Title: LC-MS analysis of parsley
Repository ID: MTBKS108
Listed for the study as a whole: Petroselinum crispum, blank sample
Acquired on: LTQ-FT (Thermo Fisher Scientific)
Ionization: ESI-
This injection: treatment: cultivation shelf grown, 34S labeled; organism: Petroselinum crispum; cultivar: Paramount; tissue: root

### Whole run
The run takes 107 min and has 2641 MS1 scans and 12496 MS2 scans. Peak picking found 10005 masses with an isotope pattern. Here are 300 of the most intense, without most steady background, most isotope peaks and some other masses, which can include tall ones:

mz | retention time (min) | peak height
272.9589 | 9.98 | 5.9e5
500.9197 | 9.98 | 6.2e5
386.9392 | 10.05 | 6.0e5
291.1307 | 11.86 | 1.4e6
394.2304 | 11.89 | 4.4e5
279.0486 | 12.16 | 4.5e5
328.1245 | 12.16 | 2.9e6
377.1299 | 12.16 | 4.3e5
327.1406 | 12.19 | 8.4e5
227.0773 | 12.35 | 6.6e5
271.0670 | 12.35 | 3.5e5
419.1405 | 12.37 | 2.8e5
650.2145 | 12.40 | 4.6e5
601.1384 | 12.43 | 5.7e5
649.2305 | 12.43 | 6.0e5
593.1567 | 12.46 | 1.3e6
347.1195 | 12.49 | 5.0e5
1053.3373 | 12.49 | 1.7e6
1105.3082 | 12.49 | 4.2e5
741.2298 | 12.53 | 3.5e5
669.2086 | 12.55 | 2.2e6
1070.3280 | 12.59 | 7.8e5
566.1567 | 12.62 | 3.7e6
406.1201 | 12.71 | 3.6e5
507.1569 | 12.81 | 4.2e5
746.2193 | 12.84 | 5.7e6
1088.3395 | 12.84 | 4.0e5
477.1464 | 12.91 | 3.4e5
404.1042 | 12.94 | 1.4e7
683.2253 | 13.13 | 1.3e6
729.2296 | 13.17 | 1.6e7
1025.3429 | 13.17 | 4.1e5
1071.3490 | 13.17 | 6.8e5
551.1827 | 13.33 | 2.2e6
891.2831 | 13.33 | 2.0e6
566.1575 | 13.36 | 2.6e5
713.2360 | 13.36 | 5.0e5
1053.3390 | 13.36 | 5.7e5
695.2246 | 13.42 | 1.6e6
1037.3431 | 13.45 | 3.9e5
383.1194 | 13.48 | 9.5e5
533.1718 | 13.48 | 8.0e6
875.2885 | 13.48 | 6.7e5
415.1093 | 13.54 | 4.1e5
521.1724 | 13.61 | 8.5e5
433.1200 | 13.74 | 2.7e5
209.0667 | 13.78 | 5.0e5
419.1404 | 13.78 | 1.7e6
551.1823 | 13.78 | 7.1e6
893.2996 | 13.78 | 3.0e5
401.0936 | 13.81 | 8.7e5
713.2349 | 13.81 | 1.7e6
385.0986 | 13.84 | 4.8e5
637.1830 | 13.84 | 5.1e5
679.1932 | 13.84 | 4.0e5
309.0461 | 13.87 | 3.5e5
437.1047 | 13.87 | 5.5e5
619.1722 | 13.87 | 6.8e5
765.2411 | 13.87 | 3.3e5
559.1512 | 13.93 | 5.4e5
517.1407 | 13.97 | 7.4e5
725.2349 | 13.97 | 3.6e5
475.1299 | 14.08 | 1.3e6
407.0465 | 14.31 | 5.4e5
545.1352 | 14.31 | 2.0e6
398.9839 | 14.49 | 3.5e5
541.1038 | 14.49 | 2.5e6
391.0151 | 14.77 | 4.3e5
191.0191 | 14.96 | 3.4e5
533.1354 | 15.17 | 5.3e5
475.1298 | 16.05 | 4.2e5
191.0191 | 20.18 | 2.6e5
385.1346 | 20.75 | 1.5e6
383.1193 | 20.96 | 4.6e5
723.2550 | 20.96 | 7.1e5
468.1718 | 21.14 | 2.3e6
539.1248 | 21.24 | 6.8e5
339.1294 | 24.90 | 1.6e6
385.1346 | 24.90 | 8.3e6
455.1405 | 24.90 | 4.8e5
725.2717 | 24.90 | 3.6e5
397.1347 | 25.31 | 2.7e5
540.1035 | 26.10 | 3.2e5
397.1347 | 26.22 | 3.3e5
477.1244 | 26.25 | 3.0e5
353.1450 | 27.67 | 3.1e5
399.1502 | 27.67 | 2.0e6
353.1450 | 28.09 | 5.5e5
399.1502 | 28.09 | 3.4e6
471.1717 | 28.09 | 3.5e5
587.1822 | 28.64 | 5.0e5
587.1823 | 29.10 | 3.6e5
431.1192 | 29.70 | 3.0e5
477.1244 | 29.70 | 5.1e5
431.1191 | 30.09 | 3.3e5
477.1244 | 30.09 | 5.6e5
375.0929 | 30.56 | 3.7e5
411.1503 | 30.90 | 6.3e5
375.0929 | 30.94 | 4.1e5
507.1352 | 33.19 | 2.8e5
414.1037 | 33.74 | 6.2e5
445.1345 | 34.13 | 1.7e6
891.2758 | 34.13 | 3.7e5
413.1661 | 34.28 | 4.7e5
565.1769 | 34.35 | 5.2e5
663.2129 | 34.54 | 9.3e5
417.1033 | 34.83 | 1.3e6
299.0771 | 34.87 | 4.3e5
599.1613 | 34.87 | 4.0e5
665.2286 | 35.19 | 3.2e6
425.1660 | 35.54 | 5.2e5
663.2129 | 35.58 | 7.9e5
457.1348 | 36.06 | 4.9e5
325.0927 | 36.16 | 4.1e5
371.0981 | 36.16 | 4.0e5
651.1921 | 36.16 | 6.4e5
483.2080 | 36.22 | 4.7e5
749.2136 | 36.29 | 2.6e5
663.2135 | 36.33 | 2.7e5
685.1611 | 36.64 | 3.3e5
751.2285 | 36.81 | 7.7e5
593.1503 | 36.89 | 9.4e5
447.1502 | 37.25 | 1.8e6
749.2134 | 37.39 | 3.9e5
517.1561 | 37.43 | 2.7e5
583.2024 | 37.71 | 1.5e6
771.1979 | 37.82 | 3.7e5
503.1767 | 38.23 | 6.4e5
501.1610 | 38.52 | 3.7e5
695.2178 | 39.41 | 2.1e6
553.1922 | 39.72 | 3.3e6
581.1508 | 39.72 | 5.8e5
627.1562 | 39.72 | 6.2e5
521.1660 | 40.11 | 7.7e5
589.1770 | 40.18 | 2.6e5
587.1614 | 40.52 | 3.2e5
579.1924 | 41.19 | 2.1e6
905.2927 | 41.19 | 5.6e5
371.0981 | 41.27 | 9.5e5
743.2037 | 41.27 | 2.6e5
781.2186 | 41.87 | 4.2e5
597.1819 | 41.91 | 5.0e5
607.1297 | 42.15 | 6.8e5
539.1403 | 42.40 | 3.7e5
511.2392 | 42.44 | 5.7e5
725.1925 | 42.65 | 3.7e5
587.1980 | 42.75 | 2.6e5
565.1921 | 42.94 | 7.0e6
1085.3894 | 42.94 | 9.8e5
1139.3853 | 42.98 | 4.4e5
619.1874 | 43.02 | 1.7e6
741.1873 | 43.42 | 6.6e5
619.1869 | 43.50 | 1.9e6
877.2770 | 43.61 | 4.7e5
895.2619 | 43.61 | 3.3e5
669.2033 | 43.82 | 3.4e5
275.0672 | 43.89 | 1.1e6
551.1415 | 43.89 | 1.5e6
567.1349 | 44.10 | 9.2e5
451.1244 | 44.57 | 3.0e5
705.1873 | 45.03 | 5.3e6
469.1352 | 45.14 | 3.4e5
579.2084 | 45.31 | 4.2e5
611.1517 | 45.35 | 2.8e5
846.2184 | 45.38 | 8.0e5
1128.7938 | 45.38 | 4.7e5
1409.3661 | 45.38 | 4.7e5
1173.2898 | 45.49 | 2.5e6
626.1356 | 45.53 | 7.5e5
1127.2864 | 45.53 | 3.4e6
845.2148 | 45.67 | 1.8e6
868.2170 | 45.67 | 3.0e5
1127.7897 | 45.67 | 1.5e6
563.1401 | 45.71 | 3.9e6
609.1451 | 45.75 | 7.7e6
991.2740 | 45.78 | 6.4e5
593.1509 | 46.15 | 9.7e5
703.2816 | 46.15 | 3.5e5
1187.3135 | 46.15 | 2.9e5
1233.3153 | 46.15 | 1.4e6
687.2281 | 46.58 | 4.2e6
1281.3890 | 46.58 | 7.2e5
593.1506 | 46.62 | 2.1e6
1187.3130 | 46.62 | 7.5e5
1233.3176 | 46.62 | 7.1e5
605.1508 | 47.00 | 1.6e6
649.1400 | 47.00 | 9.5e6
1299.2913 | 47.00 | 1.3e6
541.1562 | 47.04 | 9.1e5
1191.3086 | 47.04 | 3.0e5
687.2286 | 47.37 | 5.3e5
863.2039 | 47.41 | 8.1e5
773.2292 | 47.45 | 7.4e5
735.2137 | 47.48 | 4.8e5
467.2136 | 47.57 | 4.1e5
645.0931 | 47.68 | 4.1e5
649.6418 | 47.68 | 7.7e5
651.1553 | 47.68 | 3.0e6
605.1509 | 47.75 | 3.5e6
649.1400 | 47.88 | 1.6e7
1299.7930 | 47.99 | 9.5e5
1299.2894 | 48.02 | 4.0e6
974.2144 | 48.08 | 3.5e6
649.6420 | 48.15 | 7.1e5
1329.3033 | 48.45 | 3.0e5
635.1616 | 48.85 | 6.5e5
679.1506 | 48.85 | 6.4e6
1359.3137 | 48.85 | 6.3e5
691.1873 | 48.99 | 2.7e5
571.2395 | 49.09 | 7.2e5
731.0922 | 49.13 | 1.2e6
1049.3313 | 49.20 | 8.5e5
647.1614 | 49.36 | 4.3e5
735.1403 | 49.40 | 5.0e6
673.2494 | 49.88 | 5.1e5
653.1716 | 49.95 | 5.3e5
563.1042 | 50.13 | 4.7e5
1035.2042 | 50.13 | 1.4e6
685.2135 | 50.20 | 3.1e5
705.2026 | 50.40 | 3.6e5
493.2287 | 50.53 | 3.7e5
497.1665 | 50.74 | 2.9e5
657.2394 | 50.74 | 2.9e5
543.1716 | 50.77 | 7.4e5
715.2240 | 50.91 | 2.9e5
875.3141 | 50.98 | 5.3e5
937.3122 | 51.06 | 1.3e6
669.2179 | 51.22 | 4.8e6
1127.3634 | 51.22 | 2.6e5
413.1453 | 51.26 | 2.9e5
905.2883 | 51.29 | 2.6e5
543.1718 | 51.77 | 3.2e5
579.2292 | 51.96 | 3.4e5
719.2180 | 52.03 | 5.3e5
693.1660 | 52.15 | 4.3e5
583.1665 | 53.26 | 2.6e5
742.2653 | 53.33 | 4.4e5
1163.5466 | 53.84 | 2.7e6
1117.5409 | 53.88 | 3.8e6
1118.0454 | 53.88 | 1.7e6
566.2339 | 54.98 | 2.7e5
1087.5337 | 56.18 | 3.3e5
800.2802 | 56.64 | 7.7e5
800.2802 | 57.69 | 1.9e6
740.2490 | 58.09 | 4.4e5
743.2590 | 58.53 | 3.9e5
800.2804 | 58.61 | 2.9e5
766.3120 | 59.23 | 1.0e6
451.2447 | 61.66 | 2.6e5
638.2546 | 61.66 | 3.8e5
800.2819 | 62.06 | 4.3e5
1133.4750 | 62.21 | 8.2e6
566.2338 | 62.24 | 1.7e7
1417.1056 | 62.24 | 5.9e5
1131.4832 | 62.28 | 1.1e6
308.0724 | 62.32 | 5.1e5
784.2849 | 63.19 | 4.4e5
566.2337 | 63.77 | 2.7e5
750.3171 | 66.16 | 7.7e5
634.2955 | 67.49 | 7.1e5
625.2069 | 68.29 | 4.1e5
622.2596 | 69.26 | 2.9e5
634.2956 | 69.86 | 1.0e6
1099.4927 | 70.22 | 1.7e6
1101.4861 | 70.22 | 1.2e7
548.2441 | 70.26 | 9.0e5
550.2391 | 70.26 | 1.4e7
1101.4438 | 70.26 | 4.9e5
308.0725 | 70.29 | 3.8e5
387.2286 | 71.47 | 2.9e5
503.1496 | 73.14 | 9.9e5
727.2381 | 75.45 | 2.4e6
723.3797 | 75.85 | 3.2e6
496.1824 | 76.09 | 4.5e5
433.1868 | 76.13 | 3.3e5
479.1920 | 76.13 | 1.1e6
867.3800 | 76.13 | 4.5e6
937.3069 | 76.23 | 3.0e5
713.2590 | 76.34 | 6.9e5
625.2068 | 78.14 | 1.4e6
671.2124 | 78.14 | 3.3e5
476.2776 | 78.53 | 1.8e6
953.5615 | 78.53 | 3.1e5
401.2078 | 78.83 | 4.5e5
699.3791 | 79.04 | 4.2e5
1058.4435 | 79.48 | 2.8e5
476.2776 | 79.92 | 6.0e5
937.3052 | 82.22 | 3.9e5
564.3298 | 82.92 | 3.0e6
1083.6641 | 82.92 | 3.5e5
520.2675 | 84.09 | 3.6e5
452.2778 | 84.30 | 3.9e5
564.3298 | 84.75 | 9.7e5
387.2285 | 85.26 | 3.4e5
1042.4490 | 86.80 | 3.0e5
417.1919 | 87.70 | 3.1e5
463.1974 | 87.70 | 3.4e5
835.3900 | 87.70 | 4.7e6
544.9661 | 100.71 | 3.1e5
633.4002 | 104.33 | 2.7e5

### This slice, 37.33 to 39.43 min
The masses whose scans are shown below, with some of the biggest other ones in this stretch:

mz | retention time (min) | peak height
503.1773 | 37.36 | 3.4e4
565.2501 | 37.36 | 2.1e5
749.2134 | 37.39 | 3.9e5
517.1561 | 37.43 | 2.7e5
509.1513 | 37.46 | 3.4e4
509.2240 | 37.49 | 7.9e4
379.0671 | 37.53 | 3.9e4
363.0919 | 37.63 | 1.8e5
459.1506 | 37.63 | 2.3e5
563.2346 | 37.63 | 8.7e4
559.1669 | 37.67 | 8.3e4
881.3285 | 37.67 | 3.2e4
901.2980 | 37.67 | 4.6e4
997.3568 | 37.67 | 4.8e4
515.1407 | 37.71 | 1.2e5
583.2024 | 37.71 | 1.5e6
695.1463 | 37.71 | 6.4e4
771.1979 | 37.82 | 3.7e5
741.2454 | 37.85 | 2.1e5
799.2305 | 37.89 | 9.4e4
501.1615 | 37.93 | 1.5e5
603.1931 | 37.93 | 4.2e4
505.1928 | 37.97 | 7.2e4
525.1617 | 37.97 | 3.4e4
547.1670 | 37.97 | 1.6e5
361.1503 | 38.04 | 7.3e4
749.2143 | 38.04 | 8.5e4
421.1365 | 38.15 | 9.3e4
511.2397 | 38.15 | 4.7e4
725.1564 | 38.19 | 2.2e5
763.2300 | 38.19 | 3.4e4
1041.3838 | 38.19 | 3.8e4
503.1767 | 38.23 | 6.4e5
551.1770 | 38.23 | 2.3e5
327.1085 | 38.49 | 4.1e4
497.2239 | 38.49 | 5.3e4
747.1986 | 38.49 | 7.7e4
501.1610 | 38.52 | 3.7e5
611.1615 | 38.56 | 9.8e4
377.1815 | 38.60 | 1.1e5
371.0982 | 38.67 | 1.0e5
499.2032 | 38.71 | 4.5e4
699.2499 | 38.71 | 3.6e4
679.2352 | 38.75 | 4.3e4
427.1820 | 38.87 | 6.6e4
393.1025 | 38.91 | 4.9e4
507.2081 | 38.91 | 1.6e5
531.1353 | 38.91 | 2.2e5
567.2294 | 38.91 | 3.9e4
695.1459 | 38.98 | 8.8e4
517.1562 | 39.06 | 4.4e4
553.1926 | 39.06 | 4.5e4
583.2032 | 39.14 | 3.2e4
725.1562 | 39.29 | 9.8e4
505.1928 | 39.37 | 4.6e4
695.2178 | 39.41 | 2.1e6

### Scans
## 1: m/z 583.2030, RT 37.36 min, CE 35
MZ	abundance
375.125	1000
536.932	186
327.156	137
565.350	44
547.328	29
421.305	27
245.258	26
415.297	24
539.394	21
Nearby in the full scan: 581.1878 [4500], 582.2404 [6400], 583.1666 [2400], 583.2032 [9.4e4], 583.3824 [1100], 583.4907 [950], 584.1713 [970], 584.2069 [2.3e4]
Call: Ion formula C27H35O14-; adduct and structure open. This scan alone may not settle the call. Some main peaks are unassigned, so the spectrum may be mixed.

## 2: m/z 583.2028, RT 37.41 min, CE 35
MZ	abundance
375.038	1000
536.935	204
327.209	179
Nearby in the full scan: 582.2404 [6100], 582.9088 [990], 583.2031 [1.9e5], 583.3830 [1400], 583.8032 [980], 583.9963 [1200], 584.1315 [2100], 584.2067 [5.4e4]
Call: Ion formula C27H35O14-; adduct and structure open. This scan alone may not settle the call. Some main peaks are unassigned, so the spectrum may be mixed.

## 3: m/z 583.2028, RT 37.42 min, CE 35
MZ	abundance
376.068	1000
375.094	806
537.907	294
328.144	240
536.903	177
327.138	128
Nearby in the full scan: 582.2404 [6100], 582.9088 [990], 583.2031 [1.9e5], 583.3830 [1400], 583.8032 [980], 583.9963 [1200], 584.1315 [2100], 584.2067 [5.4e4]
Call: Ion formula C27H35O14-; adduct and structure open. This scan alone may not settle the call.

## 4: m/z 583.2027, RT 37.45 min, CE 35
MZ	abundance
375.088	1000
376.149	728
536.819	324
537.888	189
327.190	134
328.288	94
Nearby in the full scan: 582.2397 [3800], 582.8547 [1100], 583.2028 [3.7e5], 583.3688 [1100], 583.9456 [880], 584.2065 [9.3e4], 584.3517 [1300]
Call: Ion formula C27H35O14-; adduct and structure open. This scan alone may not settle the call. Some main peaks are unassigned, so the spectrum may be mixed.

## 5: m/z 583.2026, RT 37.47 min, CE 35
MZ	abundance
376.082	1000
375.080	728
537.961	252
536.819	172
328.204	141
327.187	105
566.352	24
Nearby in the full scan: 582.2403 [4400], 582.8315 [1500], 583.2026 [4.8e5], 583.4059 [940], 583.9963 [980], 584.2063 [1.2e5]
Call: Ion formula C27H35O14-; adduct and structure open. This scan alone may not settle the call.

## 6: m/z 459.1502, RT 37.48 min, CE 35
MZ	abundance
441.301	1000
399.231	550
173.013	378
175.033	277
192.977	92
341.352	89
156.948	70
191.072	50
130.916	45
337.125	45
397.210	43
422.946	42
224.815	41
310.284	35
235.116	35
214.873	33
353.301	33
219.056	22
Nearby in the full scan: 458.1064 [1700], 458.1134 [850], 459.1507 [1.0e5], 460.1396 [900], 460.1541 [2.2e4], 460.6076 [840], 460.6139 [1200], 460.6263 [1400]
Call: Best ion formula, uncertain: C20H27O12-. Some main peaks are unassigned, so the spectrum may be mixed.

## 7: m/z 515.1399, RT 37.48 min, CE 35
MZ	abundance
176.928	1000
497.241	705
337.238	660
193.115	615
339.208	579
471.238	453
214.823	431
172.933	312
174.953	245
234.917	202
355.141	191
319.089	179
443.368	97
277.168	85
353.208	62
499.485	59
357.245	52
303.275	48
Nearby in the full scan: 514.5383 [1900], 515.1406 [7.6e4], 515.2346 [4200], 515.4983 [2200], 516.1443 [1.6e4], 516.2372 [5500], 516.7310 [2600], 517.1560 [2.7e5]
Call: Best ion formula, uncertain: C22H27O14-. Some main peaks are unassigned, so the spectrum may be mixed.

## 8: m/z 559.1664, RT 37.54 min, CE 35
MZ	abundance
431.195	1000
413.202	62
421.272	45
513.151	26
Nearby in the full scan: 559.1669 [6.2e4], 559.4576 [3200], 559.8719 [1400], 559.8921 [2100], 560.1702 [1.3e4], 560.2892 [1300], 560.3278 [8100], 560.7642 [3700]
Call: Formula candidates: C32H26F3N2O2S-, score 0.34.

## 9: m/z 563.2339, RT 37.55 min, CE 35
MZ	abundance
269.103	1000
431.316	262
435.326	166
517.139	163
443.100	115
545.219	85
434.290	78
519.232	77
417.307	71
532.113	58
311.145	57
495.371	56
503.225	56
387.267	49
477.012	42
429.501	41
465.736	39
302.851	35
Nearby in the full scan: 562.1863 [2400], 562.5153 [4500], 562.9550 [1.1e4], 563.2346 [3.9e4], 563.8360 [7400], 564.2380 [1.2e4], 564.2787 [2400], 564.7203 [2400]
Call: Best ion formula, uncertain: C25H39O14-. This scan alone may not settle the call.
Peak assignments: m/z 269.103 C13H17O6-

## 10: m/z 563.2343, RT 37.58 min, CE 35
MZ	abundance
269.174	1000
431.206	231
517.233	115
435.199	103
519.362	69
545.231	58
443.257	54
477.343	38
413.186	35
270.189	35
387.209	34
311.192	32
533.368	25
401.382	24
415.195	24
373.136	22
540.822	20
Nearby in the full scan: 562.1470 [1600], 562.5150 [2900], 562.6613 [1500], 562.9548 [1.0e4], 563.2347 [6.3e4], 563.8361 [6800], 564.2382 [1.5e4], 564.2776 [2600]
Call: Best ion formula, uncertain: C25H39O14-. This scan alone may not settle the call.

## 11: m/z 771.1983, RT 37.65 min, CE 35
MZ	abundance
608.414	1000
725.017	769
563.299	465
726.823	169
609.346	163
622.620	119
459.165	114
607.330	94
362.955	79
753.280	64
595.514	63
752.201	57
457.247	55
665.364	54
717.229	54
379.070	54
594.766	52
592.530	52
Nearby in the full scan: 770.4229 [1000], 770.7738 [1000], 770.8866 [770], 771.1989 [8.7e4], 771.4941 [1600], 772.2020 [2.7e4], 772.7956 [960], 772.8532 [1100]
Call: Best ion formula, uncertain: C33H39O21-. Some main peaks are unassigned, so the spectrum may be mixed.

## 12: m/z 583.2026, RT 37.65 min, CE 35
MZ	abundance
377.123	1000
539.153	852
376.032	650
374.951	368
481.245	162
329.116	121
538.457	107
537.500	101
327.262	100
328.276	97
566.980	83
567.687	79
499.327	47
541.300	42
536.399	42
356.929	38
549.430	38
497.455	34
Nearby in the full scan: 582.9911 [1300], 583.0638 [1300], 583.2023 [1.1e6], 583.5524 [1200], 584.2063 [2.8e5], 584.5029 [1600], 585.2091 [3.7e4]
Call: Best ion formula, uncertain: C27H35O14-. Some main peaks are unassigned, so the spectrum may be mixed.

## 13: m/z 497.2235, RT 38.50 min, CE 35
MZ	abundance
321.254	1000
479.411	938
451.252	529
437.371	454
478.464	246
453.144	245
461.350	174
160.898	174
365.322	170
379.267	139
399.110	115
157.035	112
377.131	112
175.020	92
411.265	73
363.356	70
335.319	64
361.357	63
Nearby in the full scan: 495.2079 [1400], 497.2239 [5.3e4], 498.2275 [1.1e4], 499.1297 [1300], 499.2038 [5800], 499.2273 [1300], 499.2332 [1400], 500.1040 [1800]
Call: Best ion formula, uncertain: C21H37O13-. This scan alone may not settle the call. Some main peaks are unassigned, so the spectrum may be mixed.

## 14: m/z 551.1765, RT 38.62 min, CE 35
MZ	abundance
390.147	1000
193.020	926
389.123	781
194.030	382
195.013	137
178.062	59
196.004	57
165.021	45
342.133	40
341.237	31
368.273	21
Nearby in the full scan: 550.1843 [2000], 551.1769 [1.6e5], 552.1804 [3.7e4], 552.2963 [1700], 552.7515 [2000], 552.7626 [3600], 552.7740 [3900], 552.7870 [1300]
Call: Neutral losses: C6H10O5 to 389.123.

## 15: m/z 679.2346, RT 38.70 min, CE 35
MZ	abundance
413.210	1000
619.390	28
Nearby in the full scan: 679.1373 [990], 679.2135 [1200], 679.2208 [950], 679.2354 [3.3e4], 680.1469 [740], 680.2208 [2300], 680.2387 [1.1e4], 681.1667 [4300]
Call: Best ion formula, uncertain: C44H31N4O4-.

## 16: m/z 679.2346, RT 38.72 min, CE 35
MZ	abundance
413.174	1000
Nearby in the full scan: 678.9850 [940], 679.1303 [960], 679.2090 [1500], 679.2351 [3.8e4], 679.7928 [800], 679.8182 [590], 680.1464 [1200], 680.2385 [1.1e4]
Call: Formula candidates: C43H35O8-, score 0.49.

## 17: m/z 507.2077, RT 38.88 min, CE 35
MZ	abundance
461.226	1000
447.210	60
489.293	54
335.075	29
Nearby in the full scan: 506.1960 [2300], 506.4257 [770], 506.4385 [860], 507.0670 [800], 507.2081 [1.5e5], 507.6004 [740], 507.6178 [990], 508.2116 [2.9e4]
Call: Best ion formula, uncertain: C22H35O13-. This scan alone may not settle the call. Some main peaks are unassigned, so the spectrum may be mixed.

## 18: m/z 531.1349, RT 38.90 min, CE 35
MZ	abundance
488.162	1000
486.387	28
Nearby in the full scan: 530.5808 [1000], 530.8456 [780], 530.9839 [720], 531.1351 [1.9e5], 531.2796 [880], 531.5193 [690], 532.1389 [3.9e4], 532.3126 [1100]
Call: Formula candidates: C26H29O8P2-, score 0.26.

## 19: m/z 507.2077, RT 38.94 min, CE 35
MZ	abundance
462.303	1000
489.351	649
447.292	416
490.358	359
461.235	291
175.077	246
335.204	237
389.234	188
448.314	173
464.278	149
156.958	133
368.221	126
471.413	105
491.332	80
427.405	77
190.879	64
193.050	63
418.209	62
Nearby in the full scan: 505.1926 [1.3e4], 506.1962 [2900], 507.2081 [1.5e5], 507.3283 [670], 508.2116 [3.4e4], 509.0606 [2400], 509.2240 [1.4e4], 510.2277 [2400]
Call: Best ion formula, uncertain: C22H35O13-. This scan alone may not settle the call. Some main peaks are unassigned, so the spectrum may be mixed.

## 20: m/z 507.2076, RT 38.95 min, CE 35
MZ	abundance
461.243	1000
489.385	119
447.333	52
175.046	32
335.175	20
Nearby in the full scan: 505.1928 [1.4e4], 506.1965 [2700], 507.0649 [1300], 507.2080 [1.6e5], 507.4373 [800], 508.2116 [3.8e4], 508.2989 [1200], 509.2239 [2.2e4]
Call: Best ion formula, uncertain: C22H35O13-. This scan alone may not settle the call. Some main peaks are unassigned, so the spectrum may be mixed.

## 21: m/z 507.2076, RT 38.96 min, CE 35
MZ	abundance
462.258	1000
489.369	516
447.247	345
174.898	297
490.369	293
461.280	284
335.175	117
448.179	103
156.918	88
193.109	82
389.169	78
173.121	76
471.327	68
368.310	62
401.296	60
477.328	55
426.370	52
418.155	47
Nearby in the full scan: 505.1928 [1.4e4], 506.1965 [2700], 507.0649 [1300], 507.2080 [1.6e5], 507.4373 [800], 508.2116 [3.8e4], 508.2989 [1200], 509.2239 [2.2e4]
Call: Best ion formula, uncertain: C22H35O13-. This scan alone may not settle the call. Some main peaks are unassigned, so the spectrum may be mixed.

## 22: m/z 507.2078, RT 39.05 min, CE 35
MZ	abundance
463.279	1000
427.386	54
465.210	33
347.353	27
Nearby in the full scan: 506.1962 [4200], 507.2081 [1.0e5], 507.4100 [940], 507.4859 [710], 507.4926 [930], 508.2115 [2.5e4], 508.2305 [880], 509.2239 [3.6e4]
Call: Best ion formula, uncertain: C22H35O13-. This scan alone may not settle the call. Some main peaks are unassigned, so the spectrum may be mixed.

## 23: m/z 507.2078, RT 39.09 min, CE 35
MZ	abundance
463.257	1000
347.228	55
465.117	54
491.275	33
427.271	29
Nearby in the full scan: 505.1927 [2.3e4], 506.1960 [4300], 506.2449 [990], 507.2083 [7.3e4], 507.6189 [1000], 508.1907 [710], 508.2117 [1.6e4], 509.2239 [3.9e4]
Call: Best ion formula, uncertain: C22H35O13-. This scan alone may not settle the call. Some main peaks are unassigned, so the spectrum may be mixed.

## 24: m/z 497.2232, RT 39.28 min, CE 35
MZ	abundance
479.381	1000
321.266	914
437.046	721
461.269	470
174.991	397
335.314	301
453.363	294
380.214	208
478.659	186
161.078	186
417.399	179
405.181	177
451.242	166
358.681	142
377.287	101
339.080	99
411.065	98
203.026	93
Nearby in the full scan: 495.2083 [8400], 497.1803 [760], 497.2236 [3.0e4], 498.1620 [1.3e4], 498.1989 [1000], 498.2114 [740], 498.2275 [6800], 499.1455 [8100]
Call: Best ion formula, uncertain: C21H37O13-. Some main peaks are unassigned, so the spectrum may be mixed.

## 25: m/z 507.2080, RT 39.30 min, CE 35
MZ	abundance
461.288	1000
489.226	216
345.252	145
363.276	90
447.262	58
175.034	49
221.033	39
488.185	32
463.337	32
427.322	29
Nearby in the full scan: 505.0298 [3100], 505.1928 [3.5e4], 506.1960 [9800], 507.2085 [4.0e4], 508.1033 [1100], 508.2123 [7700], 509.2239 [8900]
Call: Best ion formula, uncertain: C22H35O13-. This scan alone may not settle the call. Some main peaks are unassigned, so the spectrum may be mixed.

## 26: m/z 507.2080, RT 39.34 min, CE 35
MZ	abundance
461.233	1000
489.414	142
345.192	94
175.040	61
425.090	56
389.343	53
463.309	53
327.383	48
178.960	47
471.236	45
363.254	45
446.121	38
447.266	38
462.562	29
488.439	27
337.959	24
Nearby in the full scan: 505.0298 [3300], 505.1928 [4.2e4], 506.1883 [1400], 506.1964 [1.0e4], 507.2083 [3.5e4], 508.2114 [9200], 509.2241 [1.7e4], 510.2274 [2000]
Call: Best ion formula, uncertain: C22H35O13-. This scan alone may not settle the call. Some main peaks are unassigned, so the spectrum may be mixed.

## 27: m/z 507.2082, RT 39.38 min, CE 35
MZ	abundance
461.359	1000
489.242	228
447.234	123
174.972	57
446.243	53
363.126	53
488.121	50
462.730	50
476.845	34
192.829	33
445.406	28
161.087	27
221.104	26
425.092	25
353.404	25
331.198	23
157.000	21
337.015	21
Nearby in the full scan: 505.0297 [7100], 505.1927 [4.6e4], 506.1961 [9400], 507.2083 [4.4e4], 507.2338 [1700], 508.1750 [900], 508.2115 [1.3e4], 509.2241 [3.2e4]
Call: Best ion formula, uncertain: C22H35O13-. This scan alone may not settle the call. Some main peaks are unassigned, so the spectrum may be mixed.

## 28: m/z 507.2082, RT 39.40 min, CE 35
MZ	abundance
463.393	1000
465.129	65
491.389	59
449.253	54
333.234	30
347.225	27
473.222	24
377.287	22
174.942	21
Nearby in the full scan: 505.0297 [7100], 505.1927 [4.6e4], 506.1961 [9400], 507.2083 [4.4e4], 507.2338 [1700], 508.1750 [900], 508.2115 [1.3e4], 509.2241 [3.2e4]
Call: Best ion formula, uncertain: C22H35O13-. This scan alone may not settle the call. Some main peaks are unassigned, so the spectrum may be mixed.

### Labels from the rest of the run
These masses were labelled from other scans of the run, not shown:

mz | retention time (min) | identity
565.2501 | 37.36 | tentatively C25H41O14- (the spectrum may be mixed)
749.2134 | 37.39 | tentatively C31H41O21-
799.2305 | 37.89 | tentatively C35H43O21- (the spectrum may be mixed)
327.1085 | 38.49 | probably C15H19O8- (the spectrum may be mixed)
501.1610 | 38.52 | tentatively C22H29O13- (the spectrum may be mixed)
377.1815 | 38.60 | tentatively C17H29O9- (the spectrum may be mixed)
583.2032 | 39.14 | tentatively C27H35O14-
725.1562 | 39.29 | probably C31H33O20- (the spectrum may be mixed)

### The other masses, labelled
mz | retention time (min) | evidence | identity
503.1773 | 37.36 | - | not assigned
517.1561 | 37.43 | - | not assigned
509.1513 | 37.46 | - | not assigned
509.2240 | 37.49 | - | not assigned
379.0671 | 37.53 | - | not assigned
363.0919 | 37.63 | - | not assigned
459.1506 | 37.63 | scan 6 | tentatively C20H27O12- (the spectrum may be mixed)
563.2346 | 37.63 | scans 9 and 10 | tentatively C25H39O14-
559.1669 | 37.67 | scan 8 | not assigned
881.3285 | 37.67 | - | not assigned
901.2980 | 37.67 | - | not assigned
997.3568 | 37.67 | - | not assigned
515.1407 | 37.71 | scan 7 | tentatively C22H27O14- (the spectrum may be mixed)
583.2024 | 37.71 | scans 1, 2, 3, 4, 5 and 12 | probably C27H35O14- (the spectrum may be mixed)
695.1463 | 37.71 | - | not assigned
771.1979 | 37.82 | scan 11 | tentatively C33H39O21- (the spectrum may be mixed)
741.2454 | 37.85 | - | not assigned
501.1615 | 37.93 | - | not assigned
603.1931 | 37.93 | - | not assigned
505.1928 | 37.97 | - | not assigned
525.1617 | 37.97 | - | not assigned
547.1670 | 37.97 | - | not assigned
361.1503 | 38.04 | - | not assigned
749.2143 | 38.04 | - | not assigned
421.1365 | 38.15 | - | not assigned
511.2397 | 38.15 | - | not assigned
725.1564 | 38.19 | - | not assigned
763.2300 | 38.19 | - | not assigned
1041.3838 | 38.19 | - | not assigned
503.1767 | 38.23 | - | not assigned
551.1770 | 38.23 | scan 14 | not assigned
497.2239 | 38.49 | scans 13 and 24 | tentatively C21H37O13- (the spectrum may be mixed)
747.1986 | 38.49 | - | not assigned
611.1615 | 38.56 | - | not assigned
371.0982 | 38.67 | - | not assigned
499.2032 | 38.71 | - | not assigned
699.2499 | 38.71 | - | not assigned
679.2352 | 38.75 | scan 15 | tentatively C44H31N4O4-
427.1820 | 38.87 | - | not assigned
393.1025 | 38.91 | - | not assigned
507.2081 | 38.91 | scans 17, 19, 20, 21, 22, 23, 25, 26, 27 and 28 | tentatively C22H35O13- (the spectrum may be mixed)
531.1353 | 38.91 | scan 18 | not assigned
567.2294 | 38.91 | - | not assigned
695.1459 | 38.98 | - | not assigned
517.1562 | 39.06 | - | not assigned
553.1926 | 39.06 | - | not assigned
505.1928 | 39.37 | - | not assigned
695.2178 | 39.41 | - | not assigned